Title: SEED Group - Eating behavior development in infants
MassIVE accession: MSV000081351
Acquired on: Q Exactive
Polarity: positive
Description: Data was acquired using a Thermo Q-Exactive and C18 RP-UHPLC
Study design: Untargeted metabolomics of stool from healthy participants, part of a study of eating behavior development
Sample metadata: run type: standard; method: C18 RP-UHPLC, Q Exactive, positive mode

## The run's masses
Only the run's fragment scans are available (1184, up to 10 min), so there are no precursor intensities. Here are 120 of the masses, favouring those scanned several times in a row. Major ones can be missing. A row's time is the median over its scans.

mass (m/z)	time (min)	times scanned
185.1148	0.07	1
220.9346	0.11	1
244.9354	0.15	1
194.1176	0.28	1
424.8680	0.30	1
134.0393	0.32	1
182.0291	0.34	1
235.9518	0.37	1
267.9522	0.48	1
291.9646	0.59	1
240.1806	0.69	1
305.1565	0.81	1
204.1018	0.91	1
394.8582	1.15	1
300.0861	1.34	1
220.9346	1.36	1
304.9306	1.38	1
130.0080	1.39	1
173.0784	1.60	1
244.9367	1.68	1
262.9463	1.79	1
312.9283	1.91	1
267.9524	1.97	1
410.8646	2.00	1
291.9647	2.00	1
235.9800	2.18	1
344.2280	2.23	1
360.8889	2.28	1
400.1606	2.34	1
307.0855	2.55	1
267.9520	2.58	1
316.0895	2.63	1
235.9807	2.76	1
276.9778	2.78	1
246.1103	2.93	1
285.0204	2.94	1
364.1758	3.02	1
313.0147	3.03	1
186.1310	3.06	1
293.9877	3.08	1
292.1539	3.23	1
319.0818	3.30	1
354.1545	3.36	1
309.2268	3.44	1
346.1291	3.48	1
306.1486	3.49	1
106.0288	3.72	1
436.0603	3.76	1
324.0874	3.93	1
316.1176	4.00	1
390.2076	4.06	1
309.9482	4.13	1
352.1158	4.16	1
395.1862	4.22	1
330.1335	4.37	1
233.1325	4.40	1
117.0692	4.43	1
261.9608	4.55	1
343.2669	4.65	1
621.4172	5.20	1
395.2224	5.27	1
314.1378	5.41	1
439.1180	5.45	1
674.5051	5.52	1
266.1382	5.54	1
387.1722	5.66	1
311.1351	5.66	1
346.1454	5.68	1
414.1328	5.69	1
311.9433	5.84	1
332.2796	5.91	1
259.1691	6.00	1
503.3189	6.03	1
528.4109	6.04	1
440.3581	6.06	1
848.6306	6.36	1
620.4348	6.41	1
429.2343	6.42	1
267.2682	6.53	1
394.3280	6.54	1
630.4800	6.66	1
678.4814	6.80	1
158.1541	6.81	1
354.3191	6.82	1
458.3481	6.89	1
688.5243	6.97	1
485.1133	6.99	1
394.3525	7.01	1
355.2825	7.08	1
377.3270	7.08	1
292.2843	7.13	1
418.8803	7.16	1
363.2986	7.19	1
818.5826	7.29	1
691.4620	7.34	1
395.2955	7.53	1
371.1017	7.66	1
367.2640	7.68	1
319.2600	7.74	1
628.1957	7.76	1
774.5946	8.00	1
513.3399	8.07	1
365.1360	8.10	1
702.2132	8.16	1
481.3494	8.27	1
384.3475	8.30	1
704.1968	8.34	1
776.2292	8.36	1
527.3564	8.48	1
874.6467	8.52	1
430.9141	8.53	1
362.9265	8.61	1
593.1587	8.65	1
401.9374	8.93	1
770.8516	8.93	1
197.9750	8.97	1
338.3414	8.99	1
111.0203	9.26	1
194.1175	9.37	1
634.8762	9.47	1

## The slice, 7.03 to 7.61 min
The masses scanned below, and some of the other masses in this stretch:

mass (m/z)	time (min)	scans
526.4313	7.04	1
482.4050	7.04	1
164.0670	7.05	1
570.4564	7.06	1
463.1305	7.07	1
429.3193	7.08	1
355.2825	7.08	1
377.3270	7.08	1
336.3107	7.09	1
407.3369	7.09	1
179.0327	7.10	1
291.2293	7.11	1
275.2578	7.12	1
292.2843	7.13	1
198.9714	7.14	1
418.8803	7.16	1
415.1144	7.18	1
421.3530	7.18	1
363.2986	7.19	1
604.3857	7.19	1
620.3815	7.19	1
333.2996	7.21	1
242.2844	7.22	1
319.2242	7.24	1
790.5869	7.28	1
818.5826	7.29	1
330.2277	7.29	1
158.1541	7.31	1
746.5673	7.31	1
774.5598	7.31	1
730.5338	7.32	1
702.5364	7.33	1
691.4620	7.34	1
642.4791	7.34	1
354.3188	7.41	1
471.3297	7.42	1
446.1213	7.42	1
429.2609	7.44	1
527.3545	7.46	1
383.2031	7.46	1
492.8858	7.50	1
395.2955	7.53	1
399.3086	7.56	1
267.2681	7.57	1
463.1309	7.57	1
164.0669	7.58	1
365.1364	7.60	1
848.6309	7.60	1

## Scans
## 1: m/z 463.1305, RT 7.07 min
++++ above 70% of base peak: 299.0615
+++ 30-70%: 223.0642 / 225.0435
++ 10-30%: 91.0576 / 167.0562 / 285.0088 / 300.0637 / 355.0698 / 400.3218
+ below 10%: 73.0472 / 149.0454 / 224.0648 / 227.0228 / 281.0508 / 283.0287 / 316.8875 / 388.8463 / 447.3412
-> Reads as siloxane background ion. Estimated probability 0.92.

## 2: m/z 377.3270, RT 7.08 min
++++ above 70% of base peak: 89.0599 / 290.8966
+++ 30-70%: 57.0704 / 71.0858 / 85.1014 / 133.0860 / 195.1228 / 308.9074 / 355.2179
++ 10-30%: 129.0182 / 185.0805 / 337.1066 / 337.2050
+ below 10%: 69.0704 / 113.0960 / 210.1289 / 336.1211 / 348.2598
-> Likely formula C21H44O5 ([M+H]+, ion C21H45O5+). Estimated probability 0.96. Likely class: Organooxygen compounds.
Fragment ions:
  195.1228 = C8H19O5+ (C13H26 lost)
  113.0960 = C7H13O+
  85.1014 = C6H13+
  71.0858 = C5H11+
  69.0704 = C5H9+
  57.0704 = C4H9+
Structure candidates for C21H44O5 [M+H]+, most likely first:
  2-[2-[2-(2-tridecoxyethoxy)ethoxy]ethoxy]ethanol, CCCCCCCCCCCCCOCCOCCOCCOCCO (38%)
  something else (62%)

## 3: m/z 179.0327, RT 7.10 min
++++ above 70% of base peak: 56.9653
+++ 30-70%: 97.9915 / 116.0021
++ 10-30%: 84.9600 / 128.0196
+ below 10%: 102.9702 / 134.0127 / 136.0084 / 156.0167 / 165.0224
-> Reads as calcium adduct ion (CaC3H11N2O4+). Estimated probability 0.54.

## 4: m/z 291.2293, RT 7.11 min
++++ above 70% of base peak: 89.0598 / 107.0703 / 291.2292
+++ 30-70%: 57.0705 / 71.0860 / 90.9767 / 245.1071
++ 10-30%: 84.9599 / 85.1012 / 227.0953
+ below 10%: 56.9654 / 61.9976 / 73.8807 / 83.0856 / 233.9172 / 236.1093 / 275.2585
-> Small ions: 107.0703 C4H11O3+, 89.0598 C4H9O2+, 85.1012 C6H13+, 83.0856 C6H11+, 71.0860 C5H11+, 57.0705 C4H9+. Possible markers: 89.0598 (polyethylene glycol unit).

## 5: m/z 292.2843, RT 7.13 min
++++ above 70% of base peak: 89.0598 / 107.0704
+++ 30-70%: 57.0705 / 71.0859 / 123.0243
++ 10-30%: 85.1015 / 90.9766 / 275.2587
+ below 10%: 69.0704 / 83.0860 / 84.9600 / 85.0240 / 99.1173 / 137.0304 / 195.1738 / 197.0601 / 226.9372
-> [M+NH4]+ of C16H34O3; probably 2-(2-dodecoxyethoxy)ethanol, CCCCCCCCCCCCOCCOCCO or a near isomer. Estimated probability 0.74. Likely class: Organooxygen compounds.
Fragment ions:
  275.2587 = C16H35O3+ (NH3 lost)
  107.0704 = C4H11O3+ (C12H27N lost)
  85.1015 = C6H13+
  71.0859 = C5H11+
  57.0705 = C4H9+

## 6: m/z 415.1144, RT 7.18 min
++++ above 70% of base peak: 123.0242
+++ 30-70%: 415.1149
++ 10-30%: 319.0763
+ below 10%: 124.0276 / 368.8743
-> Likely formula C26H16F2O3 ([M+H]+, ion C26H17F2O3+). Estimated probability 0.84. Likely class: Benzene and substituted derivatives.
Structure candidates for C26H16F2O3 [M+H]+, most likely first:
  O=C(c1ccc(F)cc1)c1ccc(Oc2ccc(C(=O)c3ccc(F)cc3)cc2)cc1 (46%)
  O=C(c1ccc(Oc2ccc(C(=O)c3ccccc3F)cc2)cc1)c1ccccc1F (7%)
  O=C(c1ccc(Oc2ccc(C(=O)c3cccc(F)c3)cc2)cc1)c1cccc(F)c1 (6%)
  something else (41%)

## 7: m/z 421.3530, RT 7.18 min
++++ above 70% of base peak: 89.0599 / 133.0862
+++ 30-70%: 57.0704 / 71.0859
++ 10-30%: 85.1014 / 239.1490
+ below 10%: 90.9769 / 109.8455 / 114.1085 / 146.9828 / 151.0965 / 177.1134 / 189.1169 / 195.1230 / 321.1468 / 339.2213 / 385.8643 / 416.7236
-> Likely formula C23H48O6 ([M+H]+, ion C23H49O6+). Estimated probability 0.98. Likely class: Organooxygen compounds.
Fragment ions:
  239.1490 = C10H23O6+ (C13H26 lost)
  195.1230 = C8H19O5+
  151.0965 = C6H15O4+
  85.1014 = C6H13+
  71.0859 = C5H11+
  57.0704 = C4H9+
Structure candidates for C23H48O6 [M+H]+, most likely first:
  2-[2-[2-[2-(2-tridecoxyethoxy)ethoxy]ethoxy]ethoxy]ethanol, CCCCCCCCCCCCCOCCOCCOCCOCCOCCO (48%)
  something else (52%)

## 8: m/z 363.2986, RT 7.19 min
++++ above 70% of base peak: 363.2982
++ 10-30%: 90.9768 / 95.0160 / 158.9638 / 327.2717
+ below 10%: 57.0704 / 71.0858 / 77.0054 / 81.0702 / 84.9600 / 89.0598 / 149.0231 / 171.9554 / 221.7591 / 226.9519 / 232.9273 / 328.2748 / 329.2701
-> Small ions: 71.0858 C5H11+, 57.0704 C4H9+.

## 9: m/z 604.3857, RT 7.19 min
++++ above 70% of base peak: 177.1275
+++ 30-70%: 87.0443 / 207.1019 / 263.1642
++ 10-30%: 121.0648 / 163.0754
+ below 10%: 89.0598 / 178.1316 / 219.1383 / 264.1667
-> [M+NH4]+ of C34H50O8, probably Cc1cc(CCC(=O)OCCOCCOCCOC(=O)CCc2cc(C)c(O)c(C(C)(C)C)c2)cc(C(C)(C)C)c1O. Estimated probability 0.85. Likely class: Benzene and substituted derivatives.
Fragment ions:
  263.1642 = C16H23O3+ (*CCOC(=O)CCc1cc(C)c(O)c(C(C)(C)C)c1)
  207.1019 = C12H15O3+
  177.1275 = C12H17O+ (*Cc1cc(C)c(O)c(C(C)(C)C)c1)
  163.0754 = C10H11O2+
  121.0648 = C8H9O+
  87.0443 = C4H7O2+
Structure candidates for C34H50O8 [M+NH4]+, most likely first:
  Cc1cc(CCC(=O)OCCOCCOCCOC(=O)CCc2cc(C)c(O)c(C(C)(C)C)c2)cc(C(C)(C)C)c1O (85%)
  something else (15%)

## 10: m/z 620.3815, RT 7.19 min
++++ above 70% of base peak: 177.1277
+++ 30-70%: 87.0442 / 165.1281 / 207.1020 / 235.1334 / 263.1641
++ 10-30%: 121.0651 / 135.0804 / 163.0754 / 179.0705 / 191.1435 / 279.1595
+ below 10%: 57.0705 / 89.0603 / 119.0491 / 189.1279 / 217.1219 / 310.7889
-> Small ions: 89.0603 C4H9O2+, 87.0442 C4H7O2+, 57.0705 C4H9+. Tentative formulas, best first: C34H54NO9+ 0.10.

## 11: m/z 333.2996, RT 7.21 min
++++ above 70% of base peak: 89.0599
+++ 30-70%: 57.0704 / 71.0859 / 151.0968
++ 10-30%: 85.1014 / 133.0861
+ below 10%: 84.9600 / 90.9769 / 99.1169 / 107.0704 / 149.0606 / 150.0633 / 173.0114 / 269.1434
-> [M+H]+ of C19H40O4; a weak lead is 2-[2-(2-tridecoxyethoxy)ethoxy]ethanol, CCCCCCCCCCCCCOCCOCCOCCO or something close to it. Estimated probability 0.64. Likely class: Organooxygen compounds.
Fragment ions:
  151.0968 = C6H15O4+ (C13H26 lost)
  107.0704 = C4H11O3+
  85.1014 = C6H13+
  71.0859 = C5H11+
  57.0704 = C4H9+

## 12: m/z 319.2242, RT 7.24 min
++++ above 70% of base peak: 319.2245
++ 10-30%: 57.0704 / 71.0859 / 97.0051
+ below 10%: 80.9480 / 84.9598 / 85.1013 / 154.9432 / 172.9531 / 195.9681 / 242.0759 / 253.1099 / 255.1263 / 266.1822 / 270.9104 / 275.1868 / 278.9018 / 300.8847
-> Composition C18H32NaO3+; not identified further. Another ion of the same compound would help confirm this. Estimated probability 0.95.
Fragment ions:
  319.2245 = C18H32NaO3+ precursor
  85.1013 = C6H13+
  71.0859 = C5H11+
  57.0704 = C4H9+

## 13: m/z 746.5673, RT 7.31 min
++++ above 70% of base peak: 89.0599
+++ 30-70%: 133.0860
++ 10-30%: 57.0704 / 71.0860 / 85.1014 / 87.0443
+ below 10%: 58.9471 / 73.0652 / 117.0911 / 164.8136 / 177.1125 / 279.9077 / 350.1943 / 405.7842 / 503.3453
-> Likely formula C37H76O13 ([M+NH4]+, ion C37H80NO13+). Estimated probability 0.96. Likely class: Organooxygen compounds.
Fragment ions:
  177.1125 = C8H17O4+
  133.0860 = C6H13O3+
  117.0911 = C6H13O2+
  89.0599 = C4H9O2+
  87.0443 = C4H7O2+
  85.1014 = C6H13+
  73.0652 = C4H9O+
  71.0860 = C5H11+
  57.0704 = C4H9+

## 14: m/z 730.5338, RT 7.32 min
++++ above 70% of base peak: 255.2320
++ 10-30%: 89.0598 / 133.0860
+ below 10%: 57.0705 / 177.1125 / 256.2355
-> [M+NH4]+ of C36H72O13; probably CCCCCCCCCCCCCC(=O)OCCOCCOCCOCCOCCOCCOCCOCCOCCOCCOCCO or a near isomer. Estimated probability 0.74. Likely class: Fatty Acyls.
Fragment ions:
  255.2320 = C16H31O2+
  133.0860 = C6H13O3+
  89.0598 = C4H9O2+

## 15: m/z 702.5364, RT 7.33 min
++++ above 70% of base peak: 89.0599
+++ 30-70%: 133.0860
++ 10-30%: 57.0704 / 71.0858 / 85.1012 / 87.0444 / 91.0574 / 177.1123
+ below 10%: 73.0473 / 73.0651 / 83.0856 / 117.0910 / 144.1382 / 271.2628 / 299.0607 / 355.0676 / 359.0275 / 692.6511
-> Likely formula C35H72O12 ([M+NH4]+, ion C35H76NO12+). Estimated probability 0.93. Likely class: Organooxygen compounds.
Fragment ions:
  271.2628 = C17H35O2+
  177.1123 = C8H17O4+
  133.0860 = C6H13O3+
  117.0910 = C6H13O2+
  89.0599 = C4H9O2+
  87.0444 = C4H7O2+
  85.1012 = C6H13+
  83.0856 = C6H11+
  73.0651 = C4H9O+
  71.0858 = C5H11+
  57.0704 = C4H9+

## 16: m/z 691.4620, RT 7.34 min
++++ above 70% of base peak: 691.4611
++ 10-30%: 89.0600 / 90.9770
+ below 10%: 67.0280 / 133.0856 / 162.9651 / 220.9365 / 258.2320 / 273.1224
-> [M+Na]+ of C34H68O12; a weak lead is CCCCCCCCCCCCCC(=O)OCCOCCOCCOCCOCCOCCOCCOCCOCCOCCO or something close to it. Estimated probability 0.53. Likely class: Fatty Acyls. Another ion of the same compound would help confirm this.
Fragment ions:
  691.4611 = C34H68NaO12+ precursor
  133.0856 = C6H13O3+
  89.0600 = C4H9O2+

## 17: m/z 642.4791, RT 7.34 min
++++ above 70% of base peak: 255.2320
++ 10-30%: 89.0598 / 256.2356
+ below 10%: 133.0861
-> [M+NH4]+ of C32H64O11; probably CCCCCCCCCCCCCC(=O)OCCOCCOCCOCCOCCOCCOCCOCCOCCO or a near isomer. Estimated probability 0.73. Likely class: Fatty Acyls.
Fragment ions:
  255.2320 = C16H31O2+
  133.0861 = C6H13O3+
  89.0598 = C4H9O2+

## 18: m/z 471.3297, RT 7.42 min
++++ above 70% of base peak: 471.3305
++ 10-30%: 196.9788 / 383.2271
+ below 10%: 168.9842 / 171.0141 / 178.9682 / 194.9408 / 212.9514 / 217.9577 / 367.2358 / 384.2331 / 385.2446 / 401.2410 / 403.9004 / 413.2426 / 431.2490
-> Tentative composition C26H47O7+. Another ion of the same compound would help confirm this.

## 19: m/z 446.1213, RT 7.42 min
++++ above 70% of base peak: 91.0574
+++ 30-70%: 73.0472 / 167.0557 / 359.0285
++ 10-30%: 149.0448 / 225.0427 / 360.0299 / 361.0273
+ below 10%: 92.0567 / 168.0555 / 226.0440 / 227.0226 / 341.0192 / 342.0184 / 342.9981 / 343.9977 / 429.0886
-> Reads as siloxane background ion. Estimated probability 0.95.

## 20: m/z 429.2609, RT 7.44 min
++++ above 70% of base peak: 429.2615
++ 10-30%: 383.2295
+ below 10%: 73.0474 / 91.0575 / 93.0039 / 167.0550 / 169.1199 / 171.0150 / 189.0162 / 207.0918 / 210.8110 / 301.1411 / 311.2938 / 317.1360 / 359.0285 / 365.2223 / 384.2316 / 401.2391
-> Tentative composition C24H38NaO5+.

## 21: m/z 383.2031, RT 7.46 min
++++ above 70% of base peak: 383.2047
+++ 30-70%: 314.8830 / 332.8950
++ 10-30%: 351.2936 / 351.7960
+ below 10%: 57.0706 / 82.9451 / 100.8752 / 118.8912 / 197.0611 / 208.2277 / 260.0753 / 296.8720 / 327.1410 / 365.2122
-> Losses from the precursor: C4H8 to 327.1410. Small ions: 57.0706 C4H9+.

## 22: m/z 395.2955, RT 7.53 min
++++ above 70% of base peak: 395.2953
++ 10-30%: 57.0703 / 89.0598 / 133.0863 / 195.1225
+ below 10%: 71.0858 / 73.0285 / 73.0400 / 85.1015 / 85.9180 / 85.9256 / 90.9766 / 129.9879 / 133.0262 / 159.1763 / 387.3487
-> Small ions: 89.0598 C4H9O2+, 85.1015 C6H13+, 73.0400 C2H5N2O+, 73.0285 C3H5O2+, 71.0858 C5H11+, 57.0703 C4H9+. Possible markers: 89.0598 (polyethylene glycol unit).

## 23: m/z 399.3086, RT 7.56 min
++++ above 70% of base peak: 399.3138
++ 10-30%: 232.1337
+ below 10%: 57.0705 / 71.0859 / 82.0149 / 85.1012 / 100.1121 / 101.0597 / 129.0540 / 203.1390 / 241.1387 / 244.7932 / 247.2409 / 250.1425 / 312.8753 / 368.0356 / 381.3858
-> Small ions: 100.1121 C6H14N+, 85.1012 C6H13+, 71.0859 C5H11+, 57.0705 C4H9+.

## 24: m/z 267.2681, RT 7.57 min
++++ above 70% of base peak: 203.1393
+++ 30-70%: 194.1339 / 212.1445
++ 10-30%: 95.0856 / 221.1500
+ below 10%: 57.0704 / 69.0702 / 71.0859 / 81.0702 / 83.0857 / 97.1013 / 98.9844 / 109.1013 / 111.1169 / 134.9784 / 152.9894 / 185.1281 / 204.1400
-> Small ions: 109.1013 C8H13+, 97.1013 C7H13+, 95.0856 C7H11+, 83.0857 C6H11+, 81.0702 C6H9+, 57.0704 C4H9+.

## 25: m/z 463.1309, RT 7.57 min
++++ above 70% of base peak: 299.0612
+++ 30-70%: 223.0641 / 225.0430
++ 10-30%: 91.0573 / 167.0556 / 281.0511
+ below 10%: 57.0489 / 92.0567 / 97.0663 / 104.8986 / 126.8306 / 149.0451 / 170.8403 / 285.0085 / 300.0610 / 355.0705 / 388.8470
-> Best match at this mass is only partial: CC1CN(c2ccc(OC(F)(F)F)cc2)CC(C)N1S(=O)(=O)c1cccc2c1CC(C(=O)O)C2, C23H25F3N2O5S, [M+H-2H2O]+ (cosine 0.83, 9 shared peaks).

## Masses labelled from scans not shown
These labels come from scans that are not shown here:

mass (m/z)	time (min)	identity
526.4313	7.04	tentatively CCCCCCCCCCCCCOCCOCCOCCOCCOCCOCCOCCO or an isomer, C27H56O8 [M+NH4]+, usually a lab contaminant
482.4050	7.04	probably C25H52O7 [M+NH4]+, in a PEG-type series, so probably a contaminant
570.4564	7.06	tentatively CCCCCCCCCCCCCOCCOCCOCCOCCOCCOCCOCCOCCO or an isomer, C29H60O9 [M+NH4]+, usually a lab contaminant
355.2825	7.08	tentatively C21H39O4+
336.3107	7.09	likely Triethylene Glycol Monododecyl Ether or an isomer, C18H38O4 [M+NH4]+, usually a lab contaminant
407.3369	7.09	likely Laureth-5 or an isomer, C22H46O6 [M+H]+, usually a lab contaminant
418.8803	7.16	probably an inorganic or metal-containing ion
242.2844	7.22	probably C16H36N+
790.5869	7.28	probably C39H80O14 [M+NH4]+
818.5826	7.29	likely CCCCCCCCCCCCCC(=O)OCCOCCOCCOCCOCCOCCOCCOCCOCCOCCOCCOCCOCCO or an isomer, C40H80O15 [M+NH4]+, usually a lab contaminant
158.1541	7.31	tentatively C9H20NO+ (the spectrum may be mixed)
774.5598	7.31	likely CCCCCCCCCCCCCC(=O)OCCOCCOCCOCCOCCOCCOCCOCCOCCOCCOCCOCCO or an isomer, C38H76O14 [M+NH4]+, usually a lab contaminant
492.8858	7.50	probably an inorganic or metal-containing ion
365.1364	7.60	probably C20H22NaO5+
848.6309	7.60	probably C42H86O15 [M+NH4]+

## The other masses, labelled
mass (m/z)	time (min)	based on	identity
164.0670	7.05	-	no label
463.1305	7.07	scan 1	probably a siloxane background ion
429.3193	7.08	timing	probably [M+Na]+ of the molecule that gives 407.3369 (likely Laureth-5 or an isomer), usually a lab contaminant
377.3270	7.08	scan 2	probably C21H44O5 [M+H]+
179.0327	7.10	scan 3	probably a calcium adduct ion
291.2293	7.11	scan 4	no label
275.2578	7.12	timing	probably [M+H]+ of the molecule that gives 292.2843 (likely 2-(2-dodecoxyethoxy)ethanol or an isomer), usually a lab contaminant
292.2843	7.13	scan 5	likely 2-(2-dodecoxyethoxy)ethanol or an isomer, C16H34O3 [M+NH4]+, usually a lab contaminant
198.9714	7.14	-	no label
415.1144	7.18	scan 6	probably C26H16F2O3 [M+H]+
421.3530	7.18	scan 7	probably C23H48O6 [M+H]+
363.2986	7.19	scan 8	no label
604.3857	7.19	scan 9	likely Cc1cc(CCC(=O)OCCOCCOCCOC(=O)CCc2cc(C)c(O)c(C(C)(C)C)c2)cc(C(C)(C)C)c1O, C34H50O8 [M+NH4]+, usually a lab contaminant
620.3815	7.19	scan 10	no label
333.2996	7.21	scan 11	tentatively 2-[2-(2-tridecoxyethoxy)ethoxy]ethanol or an isomer, C19H40O4 [M+H]+, usually a lab contaminant
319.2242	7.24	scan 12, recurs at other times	probably C18H32NaO3+ (perhaps background, or a peak's tail)
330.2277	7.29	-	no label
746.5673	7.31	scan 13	probably C37H76O13 [M+NH4]+
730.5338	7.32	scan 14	likely CCCCCCCCCCCCCC(=O)OCCOCCOCCOCCOCCOCCOCCOCCOCCOCCOCCO or an isomer, C36H72O13 [M+NH4]+, usually a lab contaminant
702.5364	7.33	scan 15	probably C35H72O12 [M+NH4]+
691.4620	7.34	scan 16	tentatively CCCCCCCCCCCCCC(=O)OCCOCCOCCOCCOCCOCCOCCOCCOCCOCCO or an isomer, C34H68O12 [M+Na]+, usually a lab contaminant
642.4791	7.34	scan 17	likely CCCCCCCCCCCCCC(=O)OCCOCCOCCOCCOCCOCCOCCOCCOCCO or an isomer, C32H64O11 [M+NH4]+, usually a lab contaminant
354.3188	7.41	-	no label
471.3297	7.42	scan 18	tentatively C26H47O7+
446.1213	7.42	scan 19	probably a siloxane background ion
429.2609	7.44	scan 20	tentatively C24H38NaO5+
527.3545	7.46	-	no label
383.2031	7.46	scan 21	no label
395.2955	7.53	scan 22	no label
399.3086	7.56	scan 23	no label
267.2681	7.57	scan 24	no label
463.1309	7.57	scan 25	no label
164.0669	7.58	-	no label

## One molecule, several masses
- At 7.09 min, 2 masses probably come from one molecule, likely Laureth-5 or an isomer (C22H46O6), usually a lab contaminant: 407.3369 [M+H]+ and 429.3193 [M+Na]+.
- At 7.13 min, 2 masses probably come from one molecule, likely 2-(2-dodecoxyethoxy)ethanol or an isomer (C16H34O3), usually a lab contaminant: 292.2843 [M+NH4]+ and 275.2578 [M+H]+.